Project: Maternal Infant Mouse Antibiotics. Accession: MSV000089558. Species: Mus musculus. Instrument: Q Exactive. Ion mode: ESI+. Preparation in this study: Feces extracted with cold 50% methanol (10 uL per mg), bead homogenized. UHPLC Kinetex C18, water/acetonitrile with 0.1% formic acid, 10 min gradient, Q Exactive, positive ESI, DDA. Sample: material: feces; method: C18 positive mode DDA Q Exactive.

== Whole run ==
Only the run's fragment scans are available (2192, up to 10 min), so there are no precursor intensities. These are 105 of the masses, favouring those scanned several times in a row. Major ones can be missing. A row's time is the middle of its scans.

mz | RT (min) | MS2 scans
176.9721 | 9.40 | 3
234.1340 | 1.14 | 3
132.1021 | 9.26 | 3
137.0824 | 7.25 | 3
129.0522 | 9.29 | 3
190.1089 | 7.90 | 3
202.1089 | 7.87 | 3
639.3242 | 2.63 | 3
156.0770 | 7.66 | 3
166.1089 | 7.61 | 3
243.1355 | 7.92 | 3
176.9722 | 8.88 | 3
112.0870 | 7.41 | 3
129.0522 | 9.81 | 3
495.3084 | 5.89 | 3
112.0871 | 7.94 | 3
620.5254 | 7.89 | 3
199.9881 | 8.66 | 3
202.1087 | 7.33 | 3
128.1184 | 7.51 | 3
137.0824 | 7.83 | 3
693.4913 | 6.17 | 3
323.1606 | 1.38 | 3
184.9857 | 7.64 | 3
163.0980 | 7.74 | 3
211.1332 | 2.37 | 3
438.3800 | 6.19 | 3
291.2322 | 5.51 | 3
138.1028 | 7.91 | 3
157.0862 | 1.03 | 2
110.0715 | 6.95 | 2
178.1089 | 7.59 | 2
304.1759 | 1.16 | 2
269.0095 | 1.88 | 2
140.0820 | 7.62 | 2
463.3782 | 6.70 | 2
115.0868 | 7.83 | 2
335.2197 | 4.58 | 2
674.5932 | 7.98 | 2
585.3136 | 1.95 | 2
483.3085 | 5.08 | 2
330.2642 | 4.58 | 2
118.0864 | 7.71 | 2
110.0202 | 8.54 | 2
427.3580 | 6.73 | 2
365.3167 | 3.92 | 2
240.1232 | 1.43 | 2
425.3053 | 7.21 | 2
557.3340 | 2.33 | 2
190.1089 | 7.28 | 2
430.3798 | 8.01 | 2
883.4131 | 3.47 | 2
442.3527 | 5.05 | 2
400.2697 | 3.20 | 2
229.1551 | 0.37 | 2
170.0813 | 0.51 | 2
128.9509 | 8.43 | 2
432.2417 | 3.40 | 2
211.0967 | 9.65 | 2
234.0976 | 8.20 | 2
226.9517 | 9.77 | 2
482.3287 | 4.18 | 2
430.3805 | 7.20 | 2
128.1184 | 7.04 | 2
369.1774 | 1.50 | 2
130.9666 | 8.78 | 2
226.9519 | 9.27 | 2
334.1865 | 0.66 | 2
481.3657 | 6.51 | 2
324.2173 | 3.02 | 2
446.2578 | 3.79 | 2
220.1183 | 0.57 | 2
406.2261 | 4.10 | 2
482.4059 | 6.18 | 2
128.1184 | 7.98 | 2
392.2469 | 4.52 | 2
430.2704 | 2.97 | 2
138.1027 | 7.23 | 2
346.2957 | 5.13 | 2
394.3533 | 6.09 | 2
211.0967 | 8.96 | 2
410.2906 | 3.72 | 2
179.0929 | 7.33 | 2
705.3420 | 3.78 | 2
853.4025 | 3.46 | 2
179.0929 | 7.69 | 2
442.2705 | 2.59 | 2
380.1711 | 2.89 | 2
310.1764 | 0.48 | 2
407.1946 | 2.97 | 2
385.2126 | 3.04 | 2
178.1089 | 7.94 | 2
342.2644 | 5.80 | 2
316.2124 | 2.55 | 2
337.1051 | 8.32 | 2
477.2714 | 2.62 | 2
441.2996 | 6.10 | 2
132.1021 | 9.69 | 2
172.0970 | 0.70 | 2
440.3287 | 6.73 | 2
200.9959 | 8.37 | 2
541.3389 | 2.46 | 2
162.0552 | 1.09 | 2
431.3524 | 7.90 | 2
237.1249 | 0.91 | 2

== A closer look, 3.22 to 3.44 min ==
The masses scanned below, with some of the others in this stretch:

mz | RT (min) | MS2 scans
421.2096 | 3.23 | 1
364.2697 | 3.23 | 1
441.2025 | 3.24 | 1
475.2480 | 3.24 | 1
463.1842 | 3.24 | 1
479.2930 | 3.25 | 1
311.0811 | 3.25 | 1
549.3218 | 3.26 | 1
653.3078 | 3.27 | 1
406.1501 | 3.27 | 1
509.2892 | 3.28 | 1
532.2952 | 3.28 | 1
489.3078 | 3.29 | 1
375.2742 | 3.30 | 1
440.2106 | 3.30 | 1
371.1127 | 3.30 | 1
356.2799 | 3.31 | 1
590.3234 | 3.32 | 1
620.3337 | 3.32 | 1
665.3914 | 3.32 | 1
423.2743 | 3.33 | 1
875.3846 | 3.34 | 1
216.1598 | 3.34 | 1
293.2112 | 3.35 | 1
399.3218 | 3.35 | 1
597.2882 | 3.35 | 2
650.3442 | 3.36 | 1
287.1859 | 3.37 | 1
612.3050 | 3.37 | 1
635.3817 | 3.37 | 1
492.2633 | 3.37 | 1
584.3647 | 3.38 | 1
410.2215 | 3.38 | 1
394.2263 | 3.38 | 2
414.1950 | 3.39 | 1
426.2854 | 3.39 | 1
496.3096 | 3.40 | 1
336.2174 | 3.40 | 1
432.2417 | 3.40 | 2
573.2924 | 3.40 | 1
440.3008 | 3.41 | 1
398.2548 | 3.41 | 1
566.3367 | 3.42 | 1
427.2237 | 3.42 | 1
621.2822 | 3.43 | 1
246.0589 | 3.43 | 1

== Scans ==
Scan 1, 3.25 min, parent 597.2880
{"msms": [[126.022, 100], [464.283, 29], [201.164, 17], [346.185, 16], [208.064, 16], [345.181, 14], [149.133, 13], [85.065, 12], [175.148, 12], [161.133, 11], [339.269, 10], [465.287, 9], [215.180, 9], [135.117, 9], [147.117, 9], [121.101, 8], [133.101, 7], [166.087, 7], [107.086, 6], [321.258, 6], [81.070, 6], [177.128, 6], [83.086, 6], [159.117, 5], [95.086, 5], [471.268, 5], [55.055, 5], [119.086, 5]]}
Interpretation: Likely Taurochenodeoxycholic acid 3-sulfate, CC(CCC(=O)NCCS(=O)(=O)O)C1CCC2C3C(O)CC4CC(OS(=O)(=O)O)CCC4(C)C3CCC12C or a close isomer (C26H45NO9S2, [M+NH4]+).
Fragment ions:
55.055 C4H7+
81.070 C6H9+
83.086 C6H11+
85.065 C5H9O+
95.086 C7H11+
107.086 C8H11+
119.086 C9H11+
126.022 C2H8NO3S+
133.101 C10H13+
135.117 C10H15+
147.117 C11H15+
149.133 C11H17+
159.117 C12H15+
161.133 C12H17+
166.087 C9H12NO2+
175.148 C13H19+
177.128 C12H17O+
201.164 C15H21+
208.064 C7H14NO4S+
215.180 C16H23+
339.269 C24H35O+
Structure candidates for C26H45NO9S2 [M+NH4]+, most likely first:
37% Taurochenodeoxycholic acid 3-sulfate, CC(CCC(=O)NCCS(=O)(=O)O)C1CCC2C3C(O)CC4CC(OS(=O)(=O)O)CCC4(C)C3CCC12C
12% Taurochenodeoxycholic acid 7-sulfate, CC(CCC(=O)NCCS(=O)(=O)O)C1CCC2C3C(OS(=O)(=O)O)CC4CC(O)CCC4(C)C3CCC12C
9% taurodeoxycholic acid 3-sulfate, CC(CCC(=O)NCCS(=O)(=O)O)C1CCC2C3CCC4CC(OS(=O)(=O)O)CCC4(C)C3CC(O)C12C
42% other

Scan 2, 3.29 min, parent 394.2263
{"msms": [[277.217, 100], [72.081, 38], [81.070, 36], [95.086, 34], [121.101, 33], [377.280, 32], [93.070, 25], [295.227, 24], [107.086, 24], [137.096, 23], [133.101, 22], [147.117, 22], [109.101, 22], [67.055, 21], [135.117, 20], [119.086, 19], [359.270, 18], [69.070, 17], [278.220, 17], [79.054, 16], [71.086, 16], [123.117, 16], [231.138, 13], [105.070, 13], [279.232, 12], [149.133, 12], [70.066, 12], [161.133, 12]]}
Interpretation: Best ion formula, uncertain: C18H36NO6S+.
Fragment ions:
67.055 C5H7+
69.070 C5H9+
70.066 C4H8N+
71.086 C5H11+
72.081 C4H10N+
79.054 C6H7+
81.070 C6H9+
93.070 C7H9+
95.086 C7H11+
105.070 C8H9+
107.086 C8H11+
109.101 C8H13+
119.086 C9H11+
123.117 C9H15+
133.101 C10H13+
135.117 C10H15+
137.096 C9H13O+
147.117 C11H15+
149.133 C11H17+
161.133 C12H17+
231.138 C15H19O2+
295.227 C18H31O3+

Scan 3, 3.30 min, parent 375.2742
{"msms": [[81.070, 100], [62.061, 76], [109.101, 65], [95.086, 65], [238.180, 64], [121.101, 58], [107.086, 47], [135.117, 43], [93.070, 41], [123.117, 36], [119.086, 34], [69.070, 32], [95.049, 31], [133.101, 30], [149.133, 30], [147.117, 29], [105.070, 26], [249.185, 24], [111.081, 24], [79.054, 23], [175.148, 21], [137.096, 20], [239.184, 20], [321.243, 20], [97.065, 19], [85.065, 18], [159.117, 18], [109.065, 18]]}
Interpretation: Ion C20H39O6+, likely [M+H]+ of C20H38O6; structure open.
Fragment ions:
69.070 C5H9+
79.054 C6H7+
81.070 C6H9+
85.065 C5H9O+
93.070 C7H9+
95.049 C6H7O+
95.086 C7H11+
97.065 C6H9O+
105.070 C8H9+
107.086 C8H11+
109.065 C7H9O+
109.101 C8H13+
111.081 C7H11O+
119.086 C9H11+
123.117 C9H15+
133.101 C10H13+
135.117 C10H15+
137.096 C9H13O+
147.117 C11H15+
149.133 C11H17+
159.117 C12H15+
175.148 C13H19+
321.243 C20H33O3+

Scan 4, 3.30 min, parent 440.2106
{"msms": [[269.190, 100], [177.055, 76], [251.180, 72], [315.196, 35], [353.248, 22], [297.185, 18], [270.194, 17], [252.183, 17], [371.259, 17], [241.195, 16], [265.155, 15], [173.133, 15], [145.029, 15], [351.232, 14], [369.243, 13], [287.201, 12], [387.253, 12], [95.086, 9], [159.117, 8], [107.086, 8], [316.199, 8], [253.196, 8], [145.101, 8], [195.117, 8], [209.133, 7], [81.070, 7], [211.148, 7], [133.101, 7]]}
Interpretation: By mass alone: 173.133 C13H17+, 159.117 C12H15+, 145.101 C11H13+, 133.101 C10H13+, 107.086 C8H11+, 95.086 C7H11+, 81.070 C6H9+.

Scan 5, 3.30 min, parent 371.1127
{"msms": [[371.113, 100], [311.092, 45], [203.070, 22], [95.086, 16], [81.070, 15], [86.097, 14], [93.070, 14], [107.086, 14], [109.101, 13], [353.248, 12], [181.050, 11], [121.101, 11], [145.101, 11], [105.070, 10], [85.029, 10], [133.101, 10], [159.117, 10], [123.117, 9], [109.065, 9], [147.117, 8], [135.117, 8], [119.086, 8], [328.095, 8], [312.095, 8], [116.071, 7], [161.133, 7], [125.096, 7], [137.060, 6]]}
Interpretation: Precursor loses C2H4O2 to 311.092. By mass alone: 161.133 C12H17+, 159.117 C12H15+, 147.117 C11H15+, 145.101 C11H13+, 137.060 C8H9O2+, 135.117 C10H15+, 133.101 C10H13+, 125.096 C8H13O+, 123.117 C9H15+, 119.086 C9H11+, 116.071 C5H10NO2+, 109.101 C8H13+, 109.065 C7H9O+, 107.086 C8H11+, 105.070 C8H9+, 95.086 C7H11+, 93.070 C7H9+, 86.097 C5H12N+, 85.029 C4H5O2+, 81.070 C6H9+.

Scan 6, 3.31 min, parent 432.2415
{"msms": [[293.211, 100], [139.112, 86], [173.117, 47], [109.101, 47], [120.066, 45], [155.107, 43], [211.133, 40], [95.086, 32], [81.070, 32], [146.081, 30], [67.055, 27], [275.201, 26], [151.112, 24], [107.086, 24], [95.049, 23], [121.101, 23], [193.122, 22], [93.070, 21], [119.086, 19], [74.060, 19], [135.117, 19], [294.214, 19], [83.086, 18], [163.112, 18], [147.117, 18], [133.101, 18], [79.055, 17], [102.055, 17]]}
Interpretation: Best ion formula, uncertain: C21H38NO6S+. A better scan would help confirm this.
Fragment ions:
67.055 C5H7+
74.060 C3H8NO+
79.055 C6H7+
81.070 C6H9+
83.086 C6H11+
93.070 C7H9+
95.049 C6H7O+
95.086 C7H11+
102.055 C4H8NO2+
107.086 C8H11+
109.101 C8H13+
119.086 C9H11+
120.066 C4H10NO3+
133.101 C10H13+
135.117 C10H15+
139.112 C9H15O+
146.081 C6H12NO3+
147.117 C11H15+
151.112 C10H15O+
155.107 C9H15O2+
163.112 C11H15O+
173.117 C9H17O3+
193.122 C12H17O2+
211.133 C12H19O3+
275.201 C18H27O2+
293.211 C18H29O3+

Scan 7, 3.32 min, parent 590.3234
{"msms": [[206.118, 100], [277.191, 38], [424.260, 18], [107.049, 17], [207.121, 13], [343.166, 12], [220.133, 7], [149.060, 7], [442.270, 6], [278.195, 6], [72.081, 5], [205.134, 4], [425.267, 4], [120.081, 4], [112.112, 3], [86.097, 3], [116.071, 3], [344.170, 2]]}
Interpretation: By mass alone: 107.049 C7H7O+, 72.081 C4H10N+. Candidate ion formulas, none certain: C34H44N3O6+, score 0.40.

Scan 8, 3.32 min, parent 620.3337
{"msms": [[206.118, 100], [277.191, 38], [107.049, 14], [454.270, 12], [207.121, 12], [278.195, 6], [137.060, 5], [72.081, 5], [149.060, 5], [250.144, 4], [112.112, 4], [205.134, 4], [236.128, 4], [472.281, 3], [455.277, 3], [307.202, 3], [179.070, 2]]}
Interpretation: Ion C35H46N3O7+, likely [M+H]+ of C35H45N3O7; structure open.
Fragment ions:
72.081 C4H10N+
107.049 C7H7O+
137.060 C8H9O2+
149.060 C9H9O2+
206.118 C12H16NO2+
250.144 C14H20NO3+
277.191 C16H25N2O2+
454.270 C26H36N3O4+
Structure candidates for C35H45N3O7 [M+H]+, most likely first:
11% COc1cc(CCC(=O)NCCCCN(CCCNC(=O)CCc2ccc(O)cc2)C(=O)CCc2ccc(O)cc2)ccc1O (in silico)
3% COc1cc(CCC(=O)N(CCCCNC(=O)CCc2ccc(O)cc2)CCCNC(=O)CCc2ccc(O)cc2)ccc1O (in silico)
86% other

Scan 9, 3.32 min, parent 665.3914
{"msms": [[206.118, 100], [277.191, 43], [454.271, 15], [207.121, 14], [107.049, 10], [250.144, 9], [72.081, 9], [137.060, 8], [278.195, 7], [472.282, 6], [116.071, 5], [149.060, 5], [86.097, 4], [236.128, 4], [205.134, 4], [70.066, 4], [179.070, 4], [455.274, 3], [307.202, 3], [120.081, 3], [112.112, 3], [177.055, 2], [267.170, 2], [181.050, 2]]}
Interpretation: By mass alone: 137.060 C8H9O2+, 116.071 C5H10NO2+, 107.049 C7H7O+, 72.081 C4H10N+. Candidate ion formulas, none certain: C37H53N4O7+, score 0.13.

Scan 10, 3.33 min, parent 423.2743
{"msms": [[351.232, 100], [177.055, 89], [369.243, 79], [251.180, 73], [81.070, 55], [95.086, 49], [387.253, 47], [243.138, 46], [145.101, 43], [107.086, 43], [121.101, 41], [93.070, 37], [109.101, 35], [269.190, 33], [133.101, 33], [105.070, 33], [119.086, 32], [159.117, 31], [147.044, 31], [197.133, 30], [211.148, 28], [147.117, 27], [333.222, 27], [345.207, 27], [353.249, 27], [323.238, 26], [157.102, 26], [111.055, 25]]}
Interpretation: Best ion formula, uncertain: C24H39O6+.
Fragment ions:
81.070 C6H9+
93.070 C7H9+
95.086 C7H11+
105.070 C8H9+
107.086 C8H11+
109.101 C8H13+
119.086 C9H11+
133.101 C10H13+
145.101 C11H13+
147.044 C9H7O2+
147.117 C11H15+
157.102 C12H13+
159.117 C12H15+
177.055 C10H9O3+
197.133 C15H17+
211.148 C16H19+
323.238 C23H31O+
333.222 C24H29O+
345.207 C21H29O4+
351.232 C24H31O2+
369.243 C24H33O3+
387.253 C24H35O4+
Structure candidates for C24H38O6 [M+H]+, most likely first:
22% CC(C=CC(=O)O)C1CCC2C3C(O)C(O)C4CC(O)CCC4(C)C3CC(O)C12C
78% other

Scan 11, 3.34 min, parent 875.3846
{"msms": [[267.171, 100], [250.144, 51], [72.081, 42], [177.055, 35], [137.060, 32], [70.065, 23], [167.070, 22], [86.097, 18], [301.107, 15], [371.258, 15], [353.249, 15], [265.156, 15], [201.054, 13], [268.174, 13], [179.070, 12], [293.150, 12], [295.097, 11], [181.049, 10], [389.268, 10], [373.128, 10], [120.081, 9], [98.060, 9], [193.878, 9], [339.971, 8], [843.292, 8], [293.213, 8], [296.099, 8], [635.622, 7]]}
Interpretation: By mass alone: 120.081 C8H10N+, 98.060 C5H8NO+, 86.097 C5H12N+, 72.081 C4H10N+, 70.065 C4H8N+.

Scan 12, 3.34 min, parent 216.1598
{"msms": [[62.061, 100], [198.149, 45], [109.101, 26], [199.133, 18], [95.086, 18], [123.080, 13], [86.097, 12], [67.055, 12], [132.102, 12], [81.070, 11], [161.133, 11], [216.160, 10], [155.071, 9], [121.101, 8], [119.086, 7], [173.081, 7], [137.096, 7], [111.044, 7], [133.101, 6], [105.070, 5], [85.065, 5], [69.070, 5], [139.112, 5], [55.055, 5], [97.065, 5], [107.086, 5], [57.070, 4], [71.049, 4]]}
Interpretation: The ion is C11H22NO3+.
Fragment ions:
55.055 C4H7+
57.070 C4H9+
62.061 C2H8NO+
67.055 C5H7+
69.070 C5H9+
71.049 C4H7O+
81.070 C6H9+
85.065 C5H9O+
86.097 C5H12N+
95.086 C7H11+
97.065 C6H9O+
105.070 C8H9+
107.086 C8H11+
109.101 C8H13+
111.044 C6H7O2+
119.086 C9H11+
123.080 C8H11O+
132.102 C6H14NO2+
133.101 C10H13+
137.096 C9H13O+
139.112 C9H15O+
198.149 C11H20NO2+
199.133 C11H19O3+
216.160 C11H22NO3+ (precursor)

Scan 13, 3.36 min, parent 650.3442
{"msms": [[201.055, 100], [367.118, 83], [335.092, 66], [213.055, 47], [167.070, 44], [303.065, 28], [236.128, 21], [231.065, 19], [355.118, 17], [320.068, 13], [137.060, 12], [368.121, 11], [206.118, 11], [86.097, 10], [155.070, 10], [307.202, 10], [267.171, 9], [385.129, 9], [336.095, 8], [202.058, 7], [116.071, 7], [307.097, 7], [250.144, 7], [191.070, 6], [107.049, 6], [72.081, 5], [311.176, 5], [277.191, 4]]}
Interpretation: By mass alone: 155.070 C8H11O3+, 137.060 C8H9O2+, 116.071 C5H10NO2+, 107.049 C7H7O+, 86.097 C5H12N+, 72.081 C4H10N+. Candidate ion formulas, none certain: C36H48N3O8+, score 0.22.

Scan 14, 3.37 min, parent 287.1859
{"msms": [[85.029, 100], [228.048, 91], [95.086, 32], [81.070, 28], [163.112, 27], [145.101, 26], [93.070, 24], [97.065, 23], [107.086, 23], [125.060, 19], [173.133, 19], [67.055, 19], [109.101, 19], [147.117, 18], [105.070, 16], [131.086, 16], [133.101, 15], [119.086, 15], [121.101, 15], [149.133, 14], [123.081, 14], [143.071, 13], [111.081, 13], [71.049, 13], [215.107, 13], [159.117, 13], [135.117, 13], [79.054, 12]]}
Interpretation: Ion C15H27O5+, likely [M+H]+ of C15H26O5; structure open. A better scan would help confirm this.
Fragment ions:
67.055 C5H7+
71.049 C4H7O+
79.054 C6H7+
81.070 C6H9+
85.029 C4H5O2+
93.070 C7H9+
95.086 C7H11+
97.065 C6H9O+
105.070 C8H9+
107.086 C8H11+
109.101 C8H13+
111.081 C7H11O+
119.086 C9H11+
123.081 C8H11O+
125.060 C7H9O2+
131.086 C10H11+
133.101 C10H13+
135.117 C10H15+
143.071 C7H11O3+
145.101 C11H13+
147.117 C11H15+
149.133 C11H17+
159.117 C12H15+
173.133 C13H17+

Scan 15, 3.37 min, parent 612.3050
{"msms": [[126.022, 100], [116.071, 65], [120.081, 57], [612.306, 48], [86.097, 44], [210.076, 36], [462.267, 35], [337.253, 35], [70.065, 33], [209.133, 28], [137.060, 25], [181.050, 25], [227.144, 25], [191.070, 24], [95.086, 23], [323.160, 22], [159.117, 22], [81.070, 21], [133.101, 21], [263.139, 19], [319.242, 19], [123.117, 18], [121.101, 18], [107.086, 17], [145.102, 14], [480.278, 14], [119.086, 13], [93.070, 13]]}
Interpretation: By mass alone: 159.117 C12H15+, 145.102 C11H13+, 133.101 C10H13+, 123.117 C9H15+, 120.081 C8H10N+, 119.086 C9H11+, 116.071 C5H10NO2+, 107.086 C8H11+, 95.086 C7H11+, 93.070 C7H9+, 86.097 C5H12N+, 81.070 C6H9+, 70.065 C4H8N+. Candidate ion formulas, none certain: C27H50NO12S+, score 0.29.

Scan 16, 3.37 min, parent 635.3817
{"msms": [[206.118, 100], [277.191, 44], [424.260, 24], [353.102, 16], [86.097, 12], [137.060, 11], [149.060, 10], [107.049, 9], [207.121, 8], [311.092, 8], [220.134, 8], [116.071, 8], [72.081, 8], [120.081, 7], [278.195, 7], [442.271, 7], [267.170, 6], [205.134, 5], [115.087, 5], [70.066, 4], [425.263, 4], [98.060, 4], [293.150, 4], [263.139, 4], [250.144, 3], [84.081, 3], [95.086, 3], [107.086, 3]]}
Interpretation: By mass alone: 137.060 C8H9O2+, 120.081 C8H10N+, 116.071 C5H10NO2+, 115.087 C5H11N2O+, 107.049 C7H7O+, 86.097 C5H12N+, 72.081 C4H10N+.

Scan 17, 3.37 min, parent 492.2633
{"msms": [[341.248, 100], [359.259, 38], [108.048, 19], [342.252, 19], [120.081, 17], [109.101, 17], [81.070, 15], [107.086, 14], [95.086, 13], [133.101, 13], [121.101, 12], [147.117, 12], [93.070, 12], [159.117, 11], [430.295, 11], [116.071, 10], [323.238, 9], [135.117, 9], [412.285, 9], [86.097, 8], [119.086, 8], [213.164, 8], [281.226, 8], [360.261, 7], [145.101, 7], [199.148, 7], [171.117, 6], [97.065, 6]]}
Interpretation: Ion C23H42NO8S+, likely [M+NH4]+ of C23H38O8S; structure open.

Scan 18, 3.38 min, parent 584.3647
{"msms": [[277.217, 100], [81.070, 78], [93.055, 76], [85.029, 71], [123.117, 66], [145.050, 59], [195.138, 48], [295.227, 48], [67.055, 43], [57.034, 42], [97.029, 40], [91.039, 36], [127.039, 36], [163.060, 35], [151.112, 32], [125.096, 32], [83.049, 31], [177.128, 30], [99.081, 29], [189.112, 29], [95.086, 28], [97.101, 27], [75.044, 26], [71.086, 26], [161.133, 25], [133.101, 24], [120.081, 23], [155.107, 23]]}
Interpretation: Best ion formula, uncertain: C27H54NO12+.
Fragment ions:
57.034 C3H5O+
67.055 C5H7+
71.086 C5H11+
75.044 C3H7O2+
81.070 C6H9+
83.049 C5H7O+
85.029 C4H5O2+
91.039 C3H7O3+
93.055 C3H9O3+
95.086 C7H11+
97.029 C5H5O2+
97.101 C7H13+
99.081 C6H11O+
123.117 C9H15+
125.096 C8H13O+
127.039 C6H7O3+
133.101 C10H13+
145.050 C6H9O4+
151.112 C10H15O+
155.107 C9H15O2+
161.133 C12H17+
163.060 C6H11O5+
177.128 C12H17O+
189.112 C9H17O4+
195.138 C12H19O2+
277.217 C18H29O2+
295.227 C18H31O3+

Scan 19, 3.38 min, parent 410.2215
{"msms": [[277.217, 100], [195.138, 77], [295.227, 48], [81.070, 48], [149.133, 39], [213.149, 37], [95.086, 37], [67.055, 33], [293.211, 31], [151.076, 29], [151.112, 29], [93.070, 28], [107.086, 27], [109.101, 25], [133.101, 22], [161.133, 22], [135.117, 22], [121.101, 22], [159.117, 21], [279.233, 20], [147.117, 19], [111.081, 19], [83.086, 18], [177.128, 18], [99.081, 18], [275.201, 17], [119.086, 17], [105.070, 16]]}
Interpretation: Best ion formula, uncertain: C18H36NO7S+. A better scan would help confirm this.
Fragment ions:
67.055 C5H7+
81.070 C6H9+
83.086 C6H11+
93.070 C7H9+
95.086 C7H11+
99.081 C6H11O+
105.070 C8H9+
107.086 C8H11+
109.101 C8H13+
111.081 C7H11O+
119.086 C9H11+
133.101 C10H13+
135.117 C10H15+
147.117 C11H15+
149.133 C11H17+
151.076 C9H11O2+
151.112 C10H15O+
159.117 C12H15+
161.133 C12H17+
177.128 C12H17O+
195.138 C12H19O2+
213.149 C12H21O3+

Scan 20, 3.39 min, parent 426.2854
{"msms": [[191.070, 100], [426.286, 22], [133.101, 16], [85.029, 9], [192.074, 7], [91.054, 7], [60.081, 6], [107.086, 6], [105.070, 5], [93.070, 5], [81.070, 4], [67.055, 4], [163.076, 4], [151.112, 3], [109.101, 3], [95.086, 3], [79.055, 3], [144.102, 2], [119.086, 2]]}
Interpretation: Best ion formula, uncertain: C23H40NO6+.
Fragment ions:
60.081 C3H10N+
81.070 C6H9+
85.029 C4H5O2+
91.054 C7H7+
93.070 C7H9+
105.070 C8H9+
107.086 C8H11+
133.101 C10H13+
191.070 C11H11O3+
426.286 C23H40NO6+ (precursor)

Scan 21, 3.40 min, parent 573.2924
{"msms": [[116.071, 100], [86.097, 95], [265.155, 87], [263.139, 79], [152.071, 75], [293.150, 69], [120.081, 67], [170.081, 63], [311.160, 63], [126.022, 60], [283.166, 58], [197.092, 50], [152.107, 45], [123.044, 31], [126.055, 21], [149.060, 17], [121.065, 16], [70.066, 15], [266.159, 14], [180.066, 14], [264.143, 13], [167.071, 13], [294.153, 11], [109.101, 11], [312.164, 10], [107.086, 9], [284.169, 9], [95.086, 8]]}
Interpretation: Best ion formula, uncertain: C29H41N4O8+. This ion alone may not settle the call.
Fragment ions:
70.066 C4H8N+
86.097 C5H12N+
95.086 C7H11+
107.086 C8H11+
109.101 C8H13+
116.071 C5H10NO2+
120.081 C8H10N+
121.065 C8H9O+
123.044 C7H7O2+
126.055 C6H8NO2+
149.060 C9H9O2+
152.071 C8H10NO2+
152.107 C9H14NO+
167.071 C9H11O3+
170.081 C8H12NO3+
180.066 C9H10NO3+
197.092 C9H13N2O3+
263.139 C14H19N2O3+
265.155 C14H21N2O3+
283.166 C14H23N2O4+
293.150 C15H21N2O4+
311.160 C15H23N2O5+

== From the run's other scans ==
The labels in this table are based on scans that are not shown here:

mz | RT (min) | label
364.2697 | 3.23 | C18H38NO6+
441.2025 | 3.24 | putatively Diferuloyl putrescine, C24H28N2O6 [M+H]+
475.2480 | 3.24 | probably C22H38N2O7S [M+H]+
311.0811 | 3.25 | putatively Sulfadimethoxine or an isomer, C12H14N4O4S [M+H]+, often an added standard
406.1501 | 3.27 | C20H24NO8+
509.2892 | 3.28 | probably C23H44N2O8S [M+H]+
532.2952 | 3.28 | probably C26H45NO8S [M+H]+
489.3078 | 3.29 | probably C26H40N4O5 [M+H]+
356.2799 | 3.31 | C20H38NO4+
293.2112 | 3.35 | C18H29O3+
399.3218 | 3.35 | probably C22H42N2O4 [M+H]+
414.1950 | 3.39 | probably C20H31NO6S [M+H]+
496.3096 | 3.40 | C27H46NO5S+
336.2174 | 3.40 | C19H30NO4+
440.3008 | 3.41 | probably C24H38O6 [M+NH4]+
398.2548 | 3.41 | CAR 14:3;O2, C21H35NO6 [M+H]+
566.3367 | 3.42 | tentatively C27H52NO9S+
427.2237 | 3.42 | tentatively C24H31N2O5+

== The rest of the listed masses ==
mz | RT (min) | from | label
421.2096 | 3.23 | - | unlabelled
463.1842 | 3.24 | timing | probably [M+Na]+ of the molecule that gives 441.2025 (putatively Diferuloyl putrescine)
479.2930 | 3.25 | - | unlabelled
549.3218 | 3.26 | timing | probably [M+NH4]+ of the molecule that gives 532.2952 (C26H45NO8S)
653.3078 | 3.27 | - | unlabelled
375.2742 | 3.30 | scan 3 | probably C20H38O6 [M+H]+
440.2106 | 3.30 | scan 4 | unlabelled
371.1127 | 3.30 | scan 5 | unlabelled
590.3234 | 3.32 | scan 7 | unlabelled
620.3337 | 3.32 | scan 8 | probably C35H45N3O7 [M+H]+
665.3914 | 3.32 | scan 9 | unlabelled
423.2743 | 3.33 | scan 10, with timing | probably [M+H]+ of the molecule that gives 440.3008 (C24H38O6)
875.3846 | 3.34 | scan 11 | unlabelled
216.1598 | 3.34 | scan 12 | C11H22NO3+
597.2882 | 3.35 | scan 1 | likely Taurochenodeoxycholic acid 3-sulfate or an isomer, C26H45NO9S2 [M+NH4]+
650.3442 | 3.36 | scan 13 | unlabelled
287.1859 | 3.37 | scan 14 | probably C15H26O5 [M+H]+
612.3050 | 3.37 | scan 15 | unlabelled
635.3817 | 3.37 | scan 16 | unlabelled
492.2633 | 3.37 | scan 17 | probably C23H38O8S [M+NH4]+
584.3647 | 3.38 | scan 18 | tentatively C27H54NO12+
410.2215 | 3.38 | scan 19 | tentatively C18H36NO7S+
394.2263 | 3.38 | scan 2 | tentatively C18H36NO6S+
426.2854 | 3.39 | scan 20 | tentatively C23H40NO6+
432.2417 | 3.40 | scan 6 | tentatively C21H38NO6S+
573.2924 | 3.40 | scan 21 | tentatively C29H41N4O8+
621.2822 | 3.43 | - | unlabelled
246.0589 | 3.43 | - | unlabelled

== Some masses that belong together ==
- At 3.24 min, 2 masses probably come from one molecule, putatively Diferuloyl putrescine (C24H28N2O6): 441.2025 [M+H]+ and 463.1842 [M+Na]+.
- At 3.28 min, 2 masses probably come from one molecule, C26H45NO8S: 532.2952 [M+H]+ and 549.3218 [M+NH4]+.
- At 3.41 min, 2 masses probably come from one molecule, C24H38O6: 440.3008 [M+NH4]+ and 423.2743 [M+H]+.